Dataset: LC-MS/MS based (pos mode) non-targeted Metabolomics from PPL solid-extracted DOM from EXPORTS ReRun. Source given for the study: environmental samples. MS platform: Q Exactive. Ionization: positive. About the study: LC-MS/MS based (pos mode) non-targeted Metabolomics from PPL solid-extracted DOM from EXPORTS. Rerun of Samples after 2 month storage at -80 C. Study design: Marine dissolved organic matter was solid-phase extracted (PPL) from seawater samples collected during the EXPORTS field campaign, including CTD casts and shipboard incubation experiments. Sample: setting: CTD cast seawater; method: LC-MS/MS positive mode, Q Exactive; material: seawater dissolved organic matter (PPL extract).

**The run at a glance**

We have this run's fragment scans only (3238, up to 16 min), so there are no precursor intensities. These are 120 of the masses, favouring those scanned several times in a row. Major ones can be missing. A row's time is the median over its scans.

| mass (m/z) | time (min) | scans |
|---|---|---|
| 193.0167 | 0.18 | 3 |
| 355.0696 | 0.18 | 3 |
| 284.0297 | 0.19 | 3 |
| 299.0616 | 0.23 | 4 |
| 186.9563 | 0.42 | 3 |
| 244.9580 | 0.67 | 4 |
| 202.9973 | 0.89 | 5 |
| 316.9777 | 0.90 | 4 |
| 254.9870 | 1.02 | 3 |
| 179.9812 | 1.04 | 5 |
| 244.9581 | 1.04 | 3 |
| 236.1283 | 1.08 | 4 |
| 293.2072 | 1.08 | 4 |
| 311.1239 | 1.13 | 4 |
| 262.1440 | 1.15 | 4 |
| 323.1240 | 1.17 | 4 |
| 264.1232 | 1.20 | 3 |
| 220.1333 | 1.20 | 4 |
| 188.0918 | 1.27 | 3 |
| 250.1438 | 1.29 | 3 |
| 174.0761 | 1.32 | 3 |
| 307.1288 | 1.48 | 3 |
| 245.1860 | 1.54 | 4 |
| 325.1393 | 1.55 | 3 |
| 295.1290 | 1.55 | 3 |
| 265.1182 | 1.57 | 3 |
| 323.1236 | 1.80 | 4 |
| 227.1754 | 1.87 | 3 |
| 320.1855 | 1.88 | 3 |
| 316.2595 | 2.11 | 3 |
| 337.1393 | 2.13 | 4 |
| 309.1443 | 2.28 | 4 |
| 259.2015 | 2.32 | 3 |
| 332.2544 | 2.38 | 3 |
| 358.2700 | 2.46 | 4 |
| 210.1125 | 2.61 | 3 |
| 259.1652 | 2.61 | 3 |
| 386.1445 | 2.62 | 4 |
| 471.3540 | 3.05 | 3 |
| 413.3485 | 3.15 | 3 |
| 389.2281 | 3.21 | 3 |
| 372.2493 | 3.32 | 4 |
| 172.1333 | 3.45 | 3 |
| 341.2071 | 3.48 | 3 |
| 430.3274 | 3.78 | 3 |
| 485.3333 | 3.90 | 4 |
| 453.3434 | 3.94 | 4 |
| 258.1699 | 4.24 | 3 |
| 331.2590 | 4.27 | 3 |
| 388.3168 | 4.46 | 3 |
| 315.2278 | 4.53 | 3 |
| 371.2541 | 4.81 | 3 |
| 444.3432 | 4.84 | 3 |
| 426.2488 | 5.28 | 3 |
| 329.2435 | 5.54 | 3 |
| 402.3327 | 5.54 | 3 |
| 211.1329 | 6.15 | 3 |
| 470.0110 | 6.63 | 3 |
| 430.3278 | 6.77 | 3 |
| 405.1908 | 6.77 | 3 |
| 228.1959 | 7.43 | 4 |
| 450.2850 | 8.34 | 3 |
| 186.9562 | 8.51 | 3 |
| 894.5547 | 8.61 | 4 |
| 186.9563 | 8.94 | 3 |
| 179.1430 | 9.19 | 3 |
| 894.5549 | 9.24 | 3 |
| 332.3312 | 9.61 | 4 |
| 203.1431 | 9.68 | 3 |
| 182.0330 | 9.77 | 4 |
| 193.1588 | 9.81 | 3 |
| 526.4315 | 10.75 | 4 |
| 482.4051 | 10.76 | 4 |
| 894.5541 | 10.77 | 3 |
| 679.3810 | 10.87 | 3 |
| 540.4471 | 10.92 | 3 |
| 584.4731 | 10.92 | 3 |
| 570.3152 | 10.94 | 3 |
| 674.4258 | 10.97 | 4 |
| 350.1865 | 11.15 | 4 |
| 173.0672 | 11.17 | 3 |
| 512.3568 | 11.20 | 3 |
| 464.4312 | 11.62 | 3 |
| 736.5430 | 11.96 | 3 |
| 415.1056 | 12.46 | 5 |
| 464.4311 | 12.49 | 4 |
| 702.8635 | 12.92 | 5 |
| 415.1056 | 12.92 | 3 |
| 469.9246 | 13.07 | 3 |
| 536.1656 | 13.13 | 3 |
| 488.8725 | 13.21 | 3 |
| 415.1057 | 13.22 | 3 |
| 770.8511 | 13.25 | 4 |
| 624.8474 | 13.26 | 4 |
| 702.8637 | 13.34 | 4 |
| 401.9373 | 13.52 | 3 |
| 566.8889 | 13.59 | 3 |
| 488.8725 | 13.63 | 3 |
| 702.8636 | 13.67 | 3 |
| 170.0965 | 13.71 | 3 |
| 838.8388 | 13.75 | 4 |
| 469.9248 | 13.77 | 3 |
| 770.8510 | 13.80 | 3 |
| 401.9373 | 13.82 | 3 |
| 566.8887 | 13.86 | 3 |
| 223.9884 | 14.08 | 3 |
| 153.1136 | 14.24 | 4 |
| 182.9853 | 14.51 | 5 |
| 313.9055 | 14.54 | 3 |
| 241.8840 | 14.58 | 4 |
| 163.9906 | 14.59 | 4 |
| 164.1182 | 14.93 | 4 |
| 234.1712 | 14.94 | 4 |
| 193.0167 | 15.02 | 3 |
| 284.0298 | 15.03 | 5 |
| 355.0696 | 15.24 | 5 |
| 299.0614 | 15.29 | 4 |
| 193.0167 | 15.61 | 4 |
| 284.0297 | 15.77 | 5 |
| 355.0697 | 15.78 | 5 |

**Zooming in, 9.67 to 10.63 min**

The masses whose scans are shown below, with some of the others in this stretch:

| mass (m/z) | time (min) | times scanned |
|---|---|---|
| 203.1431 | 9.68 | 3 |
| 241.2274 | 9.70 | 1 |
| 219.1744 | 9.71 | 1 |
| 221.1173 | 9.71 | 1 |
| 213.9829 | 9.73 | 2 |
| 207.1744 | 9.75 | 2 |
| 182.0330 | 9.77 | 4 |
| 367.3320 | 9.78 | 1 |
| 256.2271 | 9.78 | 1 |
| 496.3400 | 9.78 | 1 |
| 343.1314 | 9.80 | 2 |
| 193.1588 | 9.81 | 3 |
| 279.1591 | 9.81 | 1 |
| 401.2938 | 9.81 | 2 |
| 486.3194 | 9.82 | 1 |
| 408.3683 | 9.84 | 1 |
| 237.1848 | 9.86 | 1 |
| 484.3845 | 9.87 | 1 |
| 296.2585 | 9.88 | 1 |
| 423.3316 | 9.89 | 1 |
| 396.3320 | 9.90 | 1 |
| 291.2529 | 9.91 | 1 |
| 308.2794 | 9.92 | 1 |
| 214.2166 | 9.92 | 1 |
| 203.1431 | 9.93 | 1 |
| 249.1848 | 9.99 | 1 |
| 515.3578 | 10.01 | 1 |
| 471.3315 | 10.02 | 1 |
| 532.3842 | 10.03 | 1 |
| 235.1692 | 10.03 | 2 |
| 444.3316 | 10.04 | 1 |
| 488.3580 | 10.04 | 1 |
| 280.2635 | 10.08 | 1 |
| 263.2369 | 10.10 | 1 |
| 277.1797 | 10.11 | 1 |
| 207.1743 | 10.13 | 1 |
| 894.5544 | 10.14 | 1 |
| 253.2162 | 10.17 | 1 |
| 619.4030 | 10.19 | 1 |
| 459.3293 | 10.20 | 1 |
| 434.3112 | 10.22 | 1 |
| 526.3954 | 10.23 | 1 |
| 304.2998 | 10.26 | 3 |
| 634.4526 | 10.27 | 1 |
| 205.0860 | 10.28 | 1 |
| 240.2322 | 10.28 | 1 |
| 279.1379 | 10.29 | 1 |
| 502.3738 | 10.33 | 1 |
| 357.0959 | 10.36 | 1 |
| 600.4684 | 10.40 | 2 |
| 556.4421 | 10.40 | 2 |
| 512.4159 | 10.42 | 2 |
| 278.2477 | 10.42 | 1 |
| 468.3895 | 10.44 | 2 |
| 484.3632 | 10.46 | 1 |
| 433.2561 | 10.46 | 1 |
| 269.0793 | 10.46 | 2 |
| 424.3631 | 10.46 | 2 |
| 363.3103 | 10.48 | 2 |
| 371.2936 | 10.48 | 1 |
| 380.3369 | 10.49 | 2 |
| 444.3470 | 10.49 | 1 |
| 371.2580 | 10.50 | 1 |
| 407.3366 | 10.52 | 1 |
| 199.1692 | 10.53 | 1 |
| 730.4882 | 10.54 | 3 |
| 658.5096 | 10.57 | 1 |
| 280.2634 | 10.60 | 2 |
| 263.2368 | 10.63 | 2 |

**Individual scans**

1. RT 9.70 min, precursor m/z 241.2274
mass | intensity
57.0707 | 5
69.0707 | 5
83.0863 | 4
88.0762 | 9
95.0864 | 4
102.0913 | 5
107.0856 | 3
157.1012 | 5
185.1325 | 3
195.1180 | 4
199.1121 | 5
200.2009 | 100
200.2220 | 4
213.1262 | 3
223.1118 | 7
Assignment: Ion formula C14H29N2O+; adduct and structure open.
Peaks:
57.0707: C4H9+
69.0707: C5H9+
83.0863: C6H11+
88.0762: C4H10NO+
102.0913: C5H12NO+
200.2009: C12H26NO+ (loss of C2H3N)

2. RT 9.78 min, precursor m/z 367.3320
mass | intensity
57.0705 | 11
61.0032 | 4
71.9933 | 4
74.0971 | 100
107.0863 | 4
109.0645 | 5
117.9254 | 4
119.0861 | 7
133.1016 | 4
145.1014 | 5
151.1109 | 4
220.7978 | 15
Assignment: Ion formula C22H43N2O2+; adduct and structure open.
Peaks:
57.0705: C4H9+
74.0971: C4H12N+
107.0863: C8H11+
109.0645: C7H9O+
119.0861: C9H11+
133.1016: C10H13+
145.1014: C11H13+

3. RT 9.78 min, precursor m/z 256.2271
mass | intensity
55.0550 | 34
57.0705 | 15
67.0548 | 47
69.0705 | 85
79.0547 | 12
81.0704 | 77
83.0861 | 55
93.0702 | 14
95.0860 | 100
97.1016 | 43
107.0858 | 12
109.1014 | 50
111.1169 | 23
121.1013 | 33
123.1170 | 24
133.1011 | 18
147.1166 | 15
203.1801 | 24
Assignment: Ion formula C15H30NO2+; adduct and structure open.
Peaks:
55.0550: C4H7+
57.0705: C4H9+
67.0548: C5H7+
69.0705: C5H9+
79.0547: C6H7+
81.0704: C6H9+
83.0861: C6H11+
93.0702: C7H9+
95.0860: C7H11+
97.1016: C7H13+
107.0858: C8H11+
109.1014: C8H13+
111.1169: C8H15+
121.1013: C9H13+
123.1170: C9H15+
133.1011: C10H13+
203.1801: C15H23+ (loss of 2 H2O + NH3)

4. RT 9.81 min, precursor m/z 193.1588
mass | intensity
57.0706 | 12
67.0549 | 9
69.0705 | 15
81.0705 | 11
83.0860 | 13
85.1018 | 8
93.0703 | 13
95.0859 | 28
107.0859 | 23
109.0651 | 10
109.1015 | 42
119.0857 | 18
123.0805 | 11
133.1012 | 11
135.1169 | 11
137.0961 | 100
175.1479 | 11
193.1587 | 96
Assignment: Level 3: related to the [M+H-H2O]+ ion of 2,4,7,9-Tetramethyl-5-decyne-4,7-diol, CC(C)CC(C)(O)C#CC(C)(O)CC(C)C, with -CH4 (-16.0313 Da). Ion formula C13H21O+. The link is tentative.
Peaks:
57.0706: C4H9+
67.0549: C5H7+
69.0705: C5H9+
81.0705: C6H9+
83.0860: C6H11+
85.1018: C6H13+
93.0703: C7H9+
95.0859: C7H11+ (loss of C6H10O)
107.0859: C8H11+ (loss of C5H10O)
109.0651: C7H9O+ (loss of C6H12)
109.1015: C8H13+ (loss of C5H8O)
119.0857: C9H11+ (loss of C4H10O)
123.0805: C8H11O+ (loss of C5H10)
133.1012: C10H13+ (loss of C3H8O)
135.1169: C10H15+ (loss of C3H6O)
137.0961: C9H13O+ (loss of C4H8)
175.1479: C13H19+ (loss of H2O)
193.1587: precursor

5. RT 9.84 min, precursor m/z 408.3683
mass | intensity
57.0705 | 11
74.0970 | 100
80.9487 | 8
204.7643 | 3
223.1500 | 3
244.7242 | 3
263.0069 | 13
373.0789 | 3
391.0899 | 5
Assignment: Fragments with one fitting formula: 74.0970 C4H12N+, 57.0705 C4H9+.

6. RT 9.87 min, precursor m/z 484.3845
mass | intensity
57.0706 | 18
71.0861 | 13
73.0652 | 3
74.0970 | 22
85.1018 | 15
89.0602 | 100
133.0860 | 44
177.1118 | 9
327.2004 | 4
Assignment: Ion formula C24H54NO8+; adduct and structure open.
Peaks:
57.0706: C4H9+
71.0861: C5H11+
85.1018: C6H13+
89.0602: C4H9O2+
133.0860: C6H13O3+
177.1118: C8H17O4+

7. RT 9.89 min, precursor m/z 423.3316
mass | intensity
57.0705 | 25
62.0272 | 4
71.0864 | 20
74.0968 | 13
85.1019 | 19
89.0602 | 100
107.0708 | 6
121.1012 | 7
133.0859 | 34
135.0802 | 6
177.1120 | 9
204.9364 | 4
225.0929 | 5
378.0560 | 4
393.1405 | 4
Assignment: Tentatively CCCCCCCCCCOCCOCCOCCOCCOCCOCCO or a related isomer (C22H46O7, [M+H]+).
Peaks:
57.0705: C4H9+
71.0864: C5H11+
85.1019: C6H13+
89.0602: C4H9O2+
107.0708: C4H11O3+
121.1012: C9H13+
133.0859: C6H13O3+
135.0802: C9H11O+
177.1120: C8H17O4+

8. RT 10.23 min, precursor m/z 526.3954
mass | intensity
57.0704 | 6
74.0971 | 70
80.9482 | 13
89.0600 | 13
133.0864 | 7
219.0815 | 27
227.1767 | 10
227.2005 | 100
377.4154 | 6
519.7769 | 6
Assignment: Fragments with one fitting formula: 133.0864 C6H13O3+, 89.0600 C4H9O2+, 74.0971 C4H12N+, 57.0704 C4H9+.

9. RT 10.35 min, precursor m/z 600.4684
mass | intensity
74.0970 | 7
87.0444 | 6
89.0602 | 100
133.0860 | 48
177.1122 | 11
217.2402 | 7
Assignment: Likely Polidocanol, CCCCCCCCCCCCOCCOCCOCCOCCOCCOCCOCCOCCOCCO or a close isomer (C30H62O10, [M+NH4]+).
Peaks:
87.0444: C4H7O2+
89.0602: C4H9O2+
133.0860: C6H13O3+
177.1122: C8H17O4+

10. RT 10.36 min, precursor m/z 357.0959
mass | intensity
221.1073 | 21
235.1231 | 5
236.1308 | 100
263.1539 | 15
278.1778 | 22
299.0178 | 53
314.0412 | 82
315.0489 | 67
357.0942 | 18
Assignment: Tentative composition C19H22BrN2+.
Peaks:
221.1073: C15H13N2+
235.1231: C16H15N2+
236.1308: C16H16N2+•
278.1778: C19H22N2+•
299.0178: C15H12BrN2+ (loss of C4H10)
357.0942: precursor

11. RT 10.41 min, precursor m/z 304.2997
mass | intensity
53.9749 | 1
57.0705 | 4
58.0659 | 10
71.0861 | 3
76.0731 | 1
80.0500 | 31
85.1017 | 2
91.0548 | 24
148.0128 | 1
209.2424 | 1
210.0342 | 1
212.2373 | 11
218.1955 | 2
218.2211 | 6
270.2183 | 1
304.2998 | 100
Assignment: Tentatively Benzododecinium, CCCCCCCCCCCC[N+](C)(C)Cc1ccccc1 or a related isomer (C21H38N, [M]+).
Peaks:
57.0705: C4H9+
58.0659: C3H8N+
71.0861: C5H11+
80.0500: C5H6N+
85.1017: C6H13+
91.0548: C7H7+
212.2373: C14H30N+ (loss of C7H8)
304.2998: precursor

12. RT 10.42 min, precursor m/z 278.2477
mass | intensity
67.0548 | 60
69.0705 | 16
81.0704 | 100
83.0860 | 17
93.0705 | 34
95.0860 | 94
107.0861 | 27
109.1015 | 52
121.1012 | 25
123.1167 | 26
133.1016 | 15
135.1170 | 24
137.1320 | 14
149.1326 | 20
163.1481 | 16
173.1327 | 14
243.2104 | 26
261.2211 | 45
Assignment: Probably FA 18:3 amide, C18H31NO, as [M+H]+.
Peaks:
67.0548: C5H7+
69.0705: C5H9+
81.0704: C6H9+
83.0860: C6H11+
93.0705: C7H9+
95.0860: C7H11+
107.0861: C8H11+
109.1015: C8H13+
121.1012: C9H13+
123.1167: C9H15+
133.1016: C10H13+
135.1170: C10H15+
137.1320: C10H17+
149.1326: C11H17+
163.1481: C12H19+
261.2211: C18H29O+ (loss of NH3)

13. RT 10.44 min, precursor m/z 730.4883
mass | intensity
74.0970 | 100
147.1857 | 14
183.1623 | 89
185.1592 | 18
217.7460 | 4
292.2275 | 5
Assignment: Tentative formulas, best first: C42H68NO9+ 0.57. If right, neutral C42H67NO9, [M+H]+. Under C42H68NO9+: assigned ions: 292.2275 C18H30NO2+, 74.0970 C4H12N+.

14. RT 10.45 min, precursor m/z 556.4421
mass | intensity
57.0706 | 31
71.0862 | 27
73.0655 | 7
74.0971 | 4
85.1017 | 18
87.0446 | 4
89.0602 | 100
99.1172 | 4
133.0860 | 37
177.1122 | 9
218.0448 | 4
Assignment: Likely Octaethylene glycol monododecyl ether, CCCCCCCCCCCCOCCOCCOCCOCCOCCOCCOCCOCCO or a close isomer (C28H58O9, [M+NH4]+).
Peaks:
57.0706: C4H9+
71.0862: C5H11+
73.0655: C4H9O+
85.1017: C6H13+
89.0602: C4H9O2+
133.0860: C6H13O3+
177.1122: C8H17O4+

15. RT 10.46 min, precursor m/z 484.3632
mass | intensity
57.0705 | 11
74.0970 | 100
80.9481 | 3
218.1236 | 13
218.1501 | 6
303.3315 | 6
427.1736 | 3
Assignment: Tentative formulas, best first: C27H50NO6+ 0.62. Under C27H50NO6+: assigned ions: 74.0970 C4H12N+, 57.0705 C4H9+.

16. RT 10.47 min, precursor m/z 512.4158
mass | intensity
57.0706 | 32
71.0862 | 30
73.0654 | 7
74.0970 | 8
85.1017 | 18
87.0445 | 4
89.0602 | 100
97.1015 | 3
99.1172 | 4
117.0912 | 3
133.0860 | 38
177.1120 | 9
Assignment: Tentatively Dodecylheptaglycol, CCCCCCCCCCCCOCCOCCOCCOCCOCCOCCOCCO or a related isomer (C26H54O8, [M+NH4]+).
Peaks:
57.0706: C4H9+
71.0862: C5H11+
73.0654: C4H9O+
85.1017: C6H13+
89.0602: C4H9O2+
133.0860: C6H13O3+
177.1120: C8H17O4+

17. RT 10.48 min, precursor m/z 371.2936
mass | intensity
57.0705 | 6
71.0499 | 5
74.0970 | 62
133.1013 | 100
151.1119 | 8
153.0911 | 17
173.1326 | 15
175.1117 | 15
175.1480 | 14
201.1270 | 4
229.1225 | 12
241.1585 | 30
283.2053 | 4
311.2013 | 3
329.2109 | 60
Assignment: Fragments with one fitting formula: 173.1326 C13H17+, 151.1119 C10H15O+, 133.1013 C10H13+, 74.0970 C4H12N+.

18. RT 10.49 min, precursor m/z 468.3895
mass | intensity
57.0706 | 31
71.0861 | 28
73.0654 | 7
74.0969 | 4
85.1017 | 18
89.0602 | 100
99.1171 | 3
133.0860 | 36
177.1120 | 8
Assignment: Tentatively Hexaethylene glycol monododecyl ether, CCCCCCCCCCCCOCCOCCOCCOCCOCCOCCO or a related isomer (C24H50O7, [M+NH4]+).
Peaks:
57.0706: C4H9+
71.0861: C5H11+
73.0654: C4H9O+
85.1017: C6H13+

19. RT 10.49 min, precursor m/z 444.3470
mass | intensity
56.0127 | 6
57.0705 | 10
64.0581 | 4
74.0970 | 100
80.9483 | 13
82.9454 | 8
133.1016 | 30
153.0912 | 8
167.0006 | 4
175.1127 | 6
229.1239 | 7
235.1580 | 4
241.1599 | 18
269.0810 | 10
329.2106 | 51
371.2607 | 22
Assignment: Fragments with one fitting formula: 133.1016 C10H13+, 74.0970 C4H12N+, 57.0705 C4H9+.

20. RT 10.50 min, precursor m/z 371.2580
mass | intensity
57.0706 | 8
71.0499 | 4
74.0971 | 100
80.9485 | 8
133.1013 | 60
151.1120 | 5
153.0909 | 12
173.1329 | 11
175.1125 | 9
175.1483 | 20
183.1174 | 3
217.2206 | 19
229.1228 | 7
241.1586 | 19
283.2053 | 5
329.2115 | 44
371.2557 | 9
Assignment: Ion formula C24H35O3+; adduct and structure open.
Peaks:
57.0706: C4H9+
133.1013: C10H13+
151.1120: C10H15O+
153.0909: C9H13O2+
173.1329: C13H17+
175.1125: C12H15O+
175.1483: C13H19+
229.1228: C15H17O2+
241.1586: C17H21O+
329.2115: C21H29O3+ (loss of C3H6)
371.2557: precursor

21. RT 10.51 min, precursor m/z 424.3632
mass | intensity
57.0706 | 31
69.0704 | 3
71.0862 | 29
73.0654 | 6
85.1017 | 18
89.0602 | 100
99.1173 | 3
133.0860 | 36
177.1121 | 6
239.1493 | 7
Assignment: Tentatively Laureth-5, CCCCCCCCCCCCOCCOCCOCCOCCOCCO or a related isomer (C22H46O6, [M+NH4]+).
Peaks:
57.0706: C4H9+
71.0862: C5H11+
73.0654: C4H9O+
85.1017: C6H13+
239.1493: C10H23O6+

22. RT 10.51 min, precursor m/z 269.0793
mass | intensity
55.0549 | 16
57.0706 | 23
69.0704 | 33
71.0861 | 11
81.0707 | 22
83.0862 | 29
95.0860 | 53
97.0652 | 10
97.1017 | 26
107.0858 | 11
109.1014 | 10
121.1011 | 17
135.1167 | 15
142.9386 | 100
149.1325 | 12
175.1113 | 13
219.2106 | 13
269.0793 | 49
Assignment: Fragments with one fitting formula: 109.1014 C8H13+, 107.0858 C8H11+, 97.1017 C7H13+, 97.0652 C6H9O+, 95.0860 C7H11+, 83.0862 C6H11+, 71.0861 C5H11+, 69.0704 C5H9+, 55.0549 C4H7+.

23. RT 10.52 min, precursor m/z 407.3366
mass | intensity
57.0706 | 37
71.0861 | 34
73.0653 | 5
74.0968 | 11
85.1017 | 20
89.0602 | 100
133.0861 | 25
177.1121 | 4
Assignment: Appears at about the same time as scan 21, and the two masses fit one molecule, C22H46O6, as [M+NH4]+ there and [M+H]+ here. [M+H]+, C22H46O6, CCCCCCCCCCCCOCCOCCOCCOCCOCCO, Laureth-5 [level 2] Chain, branch and double-bond positions are not determined.
Peaks:
57.0706: C4H9+
71.0861: C5H11+
73.0653: C4H9O+
85.1017: C6H13+

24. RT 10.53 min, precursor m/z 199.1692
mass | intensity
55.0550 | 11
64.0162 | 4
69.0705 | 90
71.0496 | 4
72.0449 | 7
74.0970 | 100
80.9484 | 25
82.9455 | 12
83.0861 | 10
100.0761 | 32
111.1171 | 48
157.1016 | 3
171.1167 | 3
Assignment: Ion formula C12H23O2+; adduct and structure open.

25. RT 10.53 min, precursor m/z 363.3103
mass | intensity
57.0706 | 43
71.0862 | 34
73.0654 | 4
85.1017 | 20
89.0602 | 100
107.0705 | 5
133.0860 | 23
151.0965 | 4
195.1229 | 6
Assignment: Level 2: 3,6,9,12-Tetraoxatetracosan-1-ol | C20H42O5 | [M+H]+ | CCCCCCCCCCCCOCCOCCOCCOCCO The spectrum does not place double bonds or branches.
Peaks:
57.0706: C4H9+
71.0862: C5H11+
73.0654: C4H9O+
85.1017: C6H13+
107.0705: C4H11O3+
151.0965: C6H15O4+
195.1229: C8H19O5+

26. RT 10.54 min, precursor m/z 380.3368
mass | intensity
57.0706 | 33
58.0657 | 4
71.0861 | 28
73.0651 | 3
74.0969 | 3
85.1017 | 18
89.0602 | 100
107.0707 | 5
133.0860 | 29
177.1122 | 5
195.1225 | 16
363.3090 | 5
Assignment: Comes out with scan 25, and together they fit one molecule, C20H42O5, as [M+H]+ there and [M+NH4]+ here. Likely 3,6,9,12-Tetraoxatetracosan-1-ol, CCCCCCCCCCCCOCCOCCOCCOCCO or a close isomer (C20H42O5, [M+NH4]+).
Peaks:
57.0706: C4H9+
71.0861: C5H11+
85.1017: C6H13+
107.0707: C4H11O3+
195.1225: C8H19O5+

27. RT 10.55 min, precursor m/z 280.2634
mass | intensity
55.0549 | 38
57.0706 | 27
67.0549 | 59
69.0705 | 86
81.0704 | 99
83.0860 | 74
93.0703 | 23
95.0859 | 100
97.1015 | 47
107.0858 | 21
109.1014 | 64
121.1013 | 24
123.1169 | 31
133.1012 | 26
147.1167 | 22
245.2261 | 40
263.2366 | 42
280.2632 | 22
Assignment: Tentatively the lipid FA 18:2 amide (C18H33NO, [M+H]+).
Peaks:
55.0549: C4H7+
57.0706: C4H9+
67.0549: C5H7+
69.0705: C5H9+
81.0704: C6H9+
83.0860: C6H11+
93.0703: C7H9+
95.0859: C7H11+
97.1015: C7H13+
107.0858: C8H11+
109.1014: C8H13+
121.1013: C9H13+
123.1169: C9H15+
133.1012: C10H13+
147.1167: C11H15+
280.2632: precursor

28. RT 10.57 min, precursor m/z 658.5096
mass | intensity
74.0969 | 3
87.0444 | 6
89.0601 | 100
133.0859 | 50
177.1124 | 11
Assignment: Ion C33H72NO11+, likely [M+NH4]+ of C33H68O11; structure open.
Peaks:
87.0444: C4H7O2+
89.0601: C4H9O2+
133.0859: C6H13O3+
177.1124: C8H17O4+
Candidates for C33H68O11 [M+NH4]+, with the chance of each:
C13-Alcohol-10-ethoxylate, CCCCCCCCCCCCCOCCOCCOCCOCCOCCOCCOCCOCCOCCOCCO (23%)
CCCCCCCCCCCC(C)OCCOCCOCCOCCOCCOCCOCCOCCOCCOCCO (20%)
CC(C)CCCCCCCCCCOCCOCCOCCOCCOCCOCCOCCOCCOCCOCCO (5%)
other (52%)

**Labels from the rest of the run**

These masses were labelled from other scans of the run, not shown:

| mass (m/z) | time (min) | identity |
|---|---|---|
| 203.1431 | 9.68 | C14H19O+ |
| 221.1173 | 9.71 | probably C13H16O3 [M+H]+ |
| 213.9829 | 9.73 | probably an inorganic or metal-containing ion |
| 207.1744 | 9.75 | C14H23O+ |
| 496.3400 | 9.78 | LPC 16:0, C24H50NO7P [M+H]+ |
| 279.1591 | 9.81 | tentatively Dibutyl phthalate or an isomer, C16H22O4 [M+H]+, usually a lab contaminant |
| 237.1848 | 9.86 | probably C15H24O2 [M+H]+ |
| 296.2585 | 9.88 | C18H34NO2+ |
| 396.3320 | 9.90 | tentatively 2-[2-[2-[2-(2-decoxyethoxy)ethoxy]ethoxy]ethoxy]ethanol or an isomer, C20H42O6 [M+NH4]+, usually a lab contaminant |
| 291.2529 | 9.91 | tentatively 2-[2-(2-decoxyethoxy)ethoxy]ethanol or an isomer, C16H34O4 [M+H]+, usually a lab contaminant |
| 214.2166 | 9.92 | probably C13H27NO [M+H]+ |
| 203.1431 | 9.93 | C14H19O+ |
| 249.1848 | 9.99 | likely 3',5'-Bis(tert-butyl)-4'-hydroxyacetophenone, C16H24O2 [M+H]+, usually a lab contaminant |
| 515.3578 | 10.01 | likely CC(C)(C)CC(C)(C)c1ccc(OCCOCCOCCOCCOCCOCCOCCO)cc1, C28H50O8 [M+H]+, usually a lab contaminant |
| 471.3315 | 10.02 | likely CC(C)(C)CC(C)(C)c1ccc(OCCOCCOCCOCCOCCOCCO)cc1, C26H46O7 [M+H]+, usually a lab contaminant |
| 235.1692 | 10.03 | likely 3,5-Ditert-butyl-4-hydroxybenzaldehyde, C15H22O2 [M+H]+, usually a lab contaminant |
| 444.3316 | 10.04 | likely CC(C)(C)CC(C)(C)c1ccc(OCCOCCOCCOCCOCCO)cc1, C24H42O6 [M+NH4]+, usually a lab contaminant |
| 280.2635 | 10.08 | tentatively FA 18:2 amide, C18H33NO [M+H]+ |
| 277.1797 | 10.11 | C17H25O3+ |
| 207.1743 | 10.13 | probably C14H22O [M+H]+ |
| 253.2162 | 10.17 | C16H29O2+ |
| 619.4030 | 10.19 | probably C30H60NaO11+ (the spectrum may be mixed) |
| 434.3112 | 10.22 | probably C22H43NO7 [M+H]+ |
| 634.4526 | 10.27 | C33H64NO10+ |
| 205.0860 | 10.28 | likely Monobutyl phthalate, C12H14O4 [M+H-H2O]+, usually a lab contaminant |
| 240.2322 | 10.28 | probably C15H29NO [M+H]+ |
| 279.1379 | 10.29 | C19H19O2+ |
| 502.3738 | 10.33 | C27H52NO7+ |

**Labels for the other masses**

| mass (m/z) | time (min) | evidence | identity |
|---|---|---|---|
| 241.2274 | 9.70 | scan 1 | C14H29N2O+ |
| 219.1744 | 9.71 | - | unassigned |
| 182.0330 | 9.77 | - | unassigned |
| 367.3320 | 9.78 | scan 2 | C22H43N2O2+ |
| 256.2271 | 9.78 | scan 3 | C15H30NO2+ |
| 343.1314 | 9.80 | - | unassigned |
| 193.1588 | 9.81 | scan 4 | C13H21O+ |
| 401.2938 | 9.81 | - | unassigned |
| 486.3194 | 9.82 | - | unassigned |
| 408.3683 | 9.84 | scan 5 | unassigned |
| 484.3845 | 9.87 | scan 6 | C24H54NO8+ |
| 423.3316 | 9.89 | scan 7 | tentatively CCCCCCCCCCOCCOCCOCCOCCOCCOCCO or an isomer, C22H46O7 [M+H]+, usually a lab contaminant |
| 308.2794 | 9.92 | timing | probably [M+NH4]+ of the molecule that gives 291.2529 (tentatively 2-[2-(2-decoxyethoxy)ethoxy]ethanol or an isomer), usually a lab contaminant |
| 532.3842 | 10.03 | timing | probably [M+NH4]+ of the molecule that gives 515.3578 (C28H50O8), usually a lab contaminant |
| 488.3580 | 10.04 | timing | probably [M+NH4]+ of the molecule that gives 471.3315 (C26H46O7), usually a lab contaminant |
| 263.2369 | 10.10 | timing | probably [M+H-NH3]+ of the molecule that gives 280.2635 (tentatively FA 18:2 amide) |
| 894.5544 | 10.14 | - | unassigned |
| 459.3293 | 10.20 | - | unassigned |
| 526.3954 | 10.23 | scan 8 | unassigned |
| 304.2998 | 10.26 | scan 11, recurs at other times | tentatively Benzododecinium or an isomer, C21H38N [M]+, usually a lab contaminant (perhaps background, or a peak's tail) |
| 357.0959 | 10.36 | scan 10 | tentatively C19H22BrN2+ |
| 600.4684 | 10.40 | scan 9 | likely Polidocanol or an isomer, C30H62O10 [M+NH4]+, usually a lab contaminant |
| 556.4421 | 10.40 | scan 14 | likely Octaethylene glycol monododecyl ether or an isomer, C28H58O9 [M+NH4]+, usually a lab contaminant |
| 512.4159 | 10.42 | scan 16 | tentatively Dodecylheptaglycol or an isomer, C26H54O8 [M+NH4]+, usually a lab contaminant |
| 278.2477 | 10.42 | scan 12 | likely FA 18:3 amide, C18H31NO [M+H]+ |
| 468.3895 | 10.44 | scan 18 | tentatively Hexaethylene glycol monododecyl ether or an isomer, C24H50O7 [M+NH4]+, usually a lab contaminant |
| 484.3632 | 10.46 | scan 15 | unassigned |
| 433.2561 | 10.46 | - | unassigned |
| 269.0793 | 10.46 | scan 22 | unassigned |
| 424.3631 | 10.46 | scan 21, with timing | probably [M+NH4]+ of the molecule that gives 407.3366 (putatively Laureth-5 or an isomer), usually a lab contaminant |
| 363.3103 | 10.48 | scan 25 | putatively 3,6,9,12-Tetraoxatetracosan-1-ol or an isomer, C20H42O5 [M+H]+, usually a lab contaminant |
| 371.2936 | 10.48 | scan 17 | unassigned |
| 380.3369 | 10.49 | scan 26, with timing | probably [M+NH4]+ of the molecule that gives 363.3103 (putatively 3,6,9,12-Tetraoxatetracosan-1-ol or an isomer), usually a lab contaminant |
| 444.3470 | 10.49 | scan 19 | unassigned |
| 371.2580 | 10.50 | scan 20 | C24H35O3+ |
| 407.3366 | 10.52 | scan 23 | putatively Laureth-5 or an isomer, C22H46O6 [M+H]+, usually a lab contaminant |
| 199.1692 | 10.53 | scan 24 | probably C12H23O2+ |
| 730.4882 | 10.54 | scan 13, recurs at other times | unassigned (perhaps background, or a peak's tail) |
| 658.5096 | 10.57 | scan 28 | probably C33H68O11 [M+NH4]+ |
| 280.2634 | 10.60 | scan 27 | tentatively FA 18:2 amide, C18H33NO [M+H]+ |
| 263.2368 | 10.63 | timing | probably [M+H-NH3]+ of the molecule that gives 280.2634 (tentatively FA 18:2 amide) |

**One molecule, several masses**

- At 9.91 min, 2 masses probably come from one molecule, tentatively 2-[2-(2-decoxyethoxy)ethoxy]ethanol or an isomer (C16H34O4), usually a lab contaminant: 291.2529 [M+H]+ and 308.2794 [M+NH4]+.
- At 10.01 min, 2 masses probably come from one molecule, likely CC(C)(C)CC(C)(C)c1ccc(OCCOCCOCCOCCOCCOCCOCCO)cc1 (C28H50O8), usually a lab contaminant: 515.3578 [M+H]+ and 532.3842 [M+NH4]+.
- At 10.02 min, 2 masses probably come from one molecule, likely CC(C)(C)CC(C)(C)c1ccc(OCCOCCOCCOCCOCCOCCO)cc1 (C26H46O7), usually a lab contaminant: 471.3315 [M+H]+ and 488.3580 [M+NH4]+.
- At 10.08 min, 2 masses probably come from one molecule, tentatively FA 18:2 amide (C18H33NO): 280.2635 [M+H]+ and 263.2369 [M+H-NH3]+.
- At 10.48 min, 2 masses probably come from one molecule, putatively 3,6,9,12-Tetraoxatetracosan-1-ol or an isomer (C20H42O5), usually a lab contaminant: 363.3103 [M+H]+ and 380.3369 [M+NH4]+.
- At 10.52 min, 2 masses probably come from one molecule, putatively Laureth-5 or an isomer (C22H46O6), usually a lab contaminant: 407.3366 [M+H]+ and 424.3631 [M+NH4]+.
- At 10.60 min, 2 masses probably come from one molecule, tentatively FA 18:2 amide (C18H33NO): 280.2634 [M+H]+ and 263.2368 [M+H-NH3]+.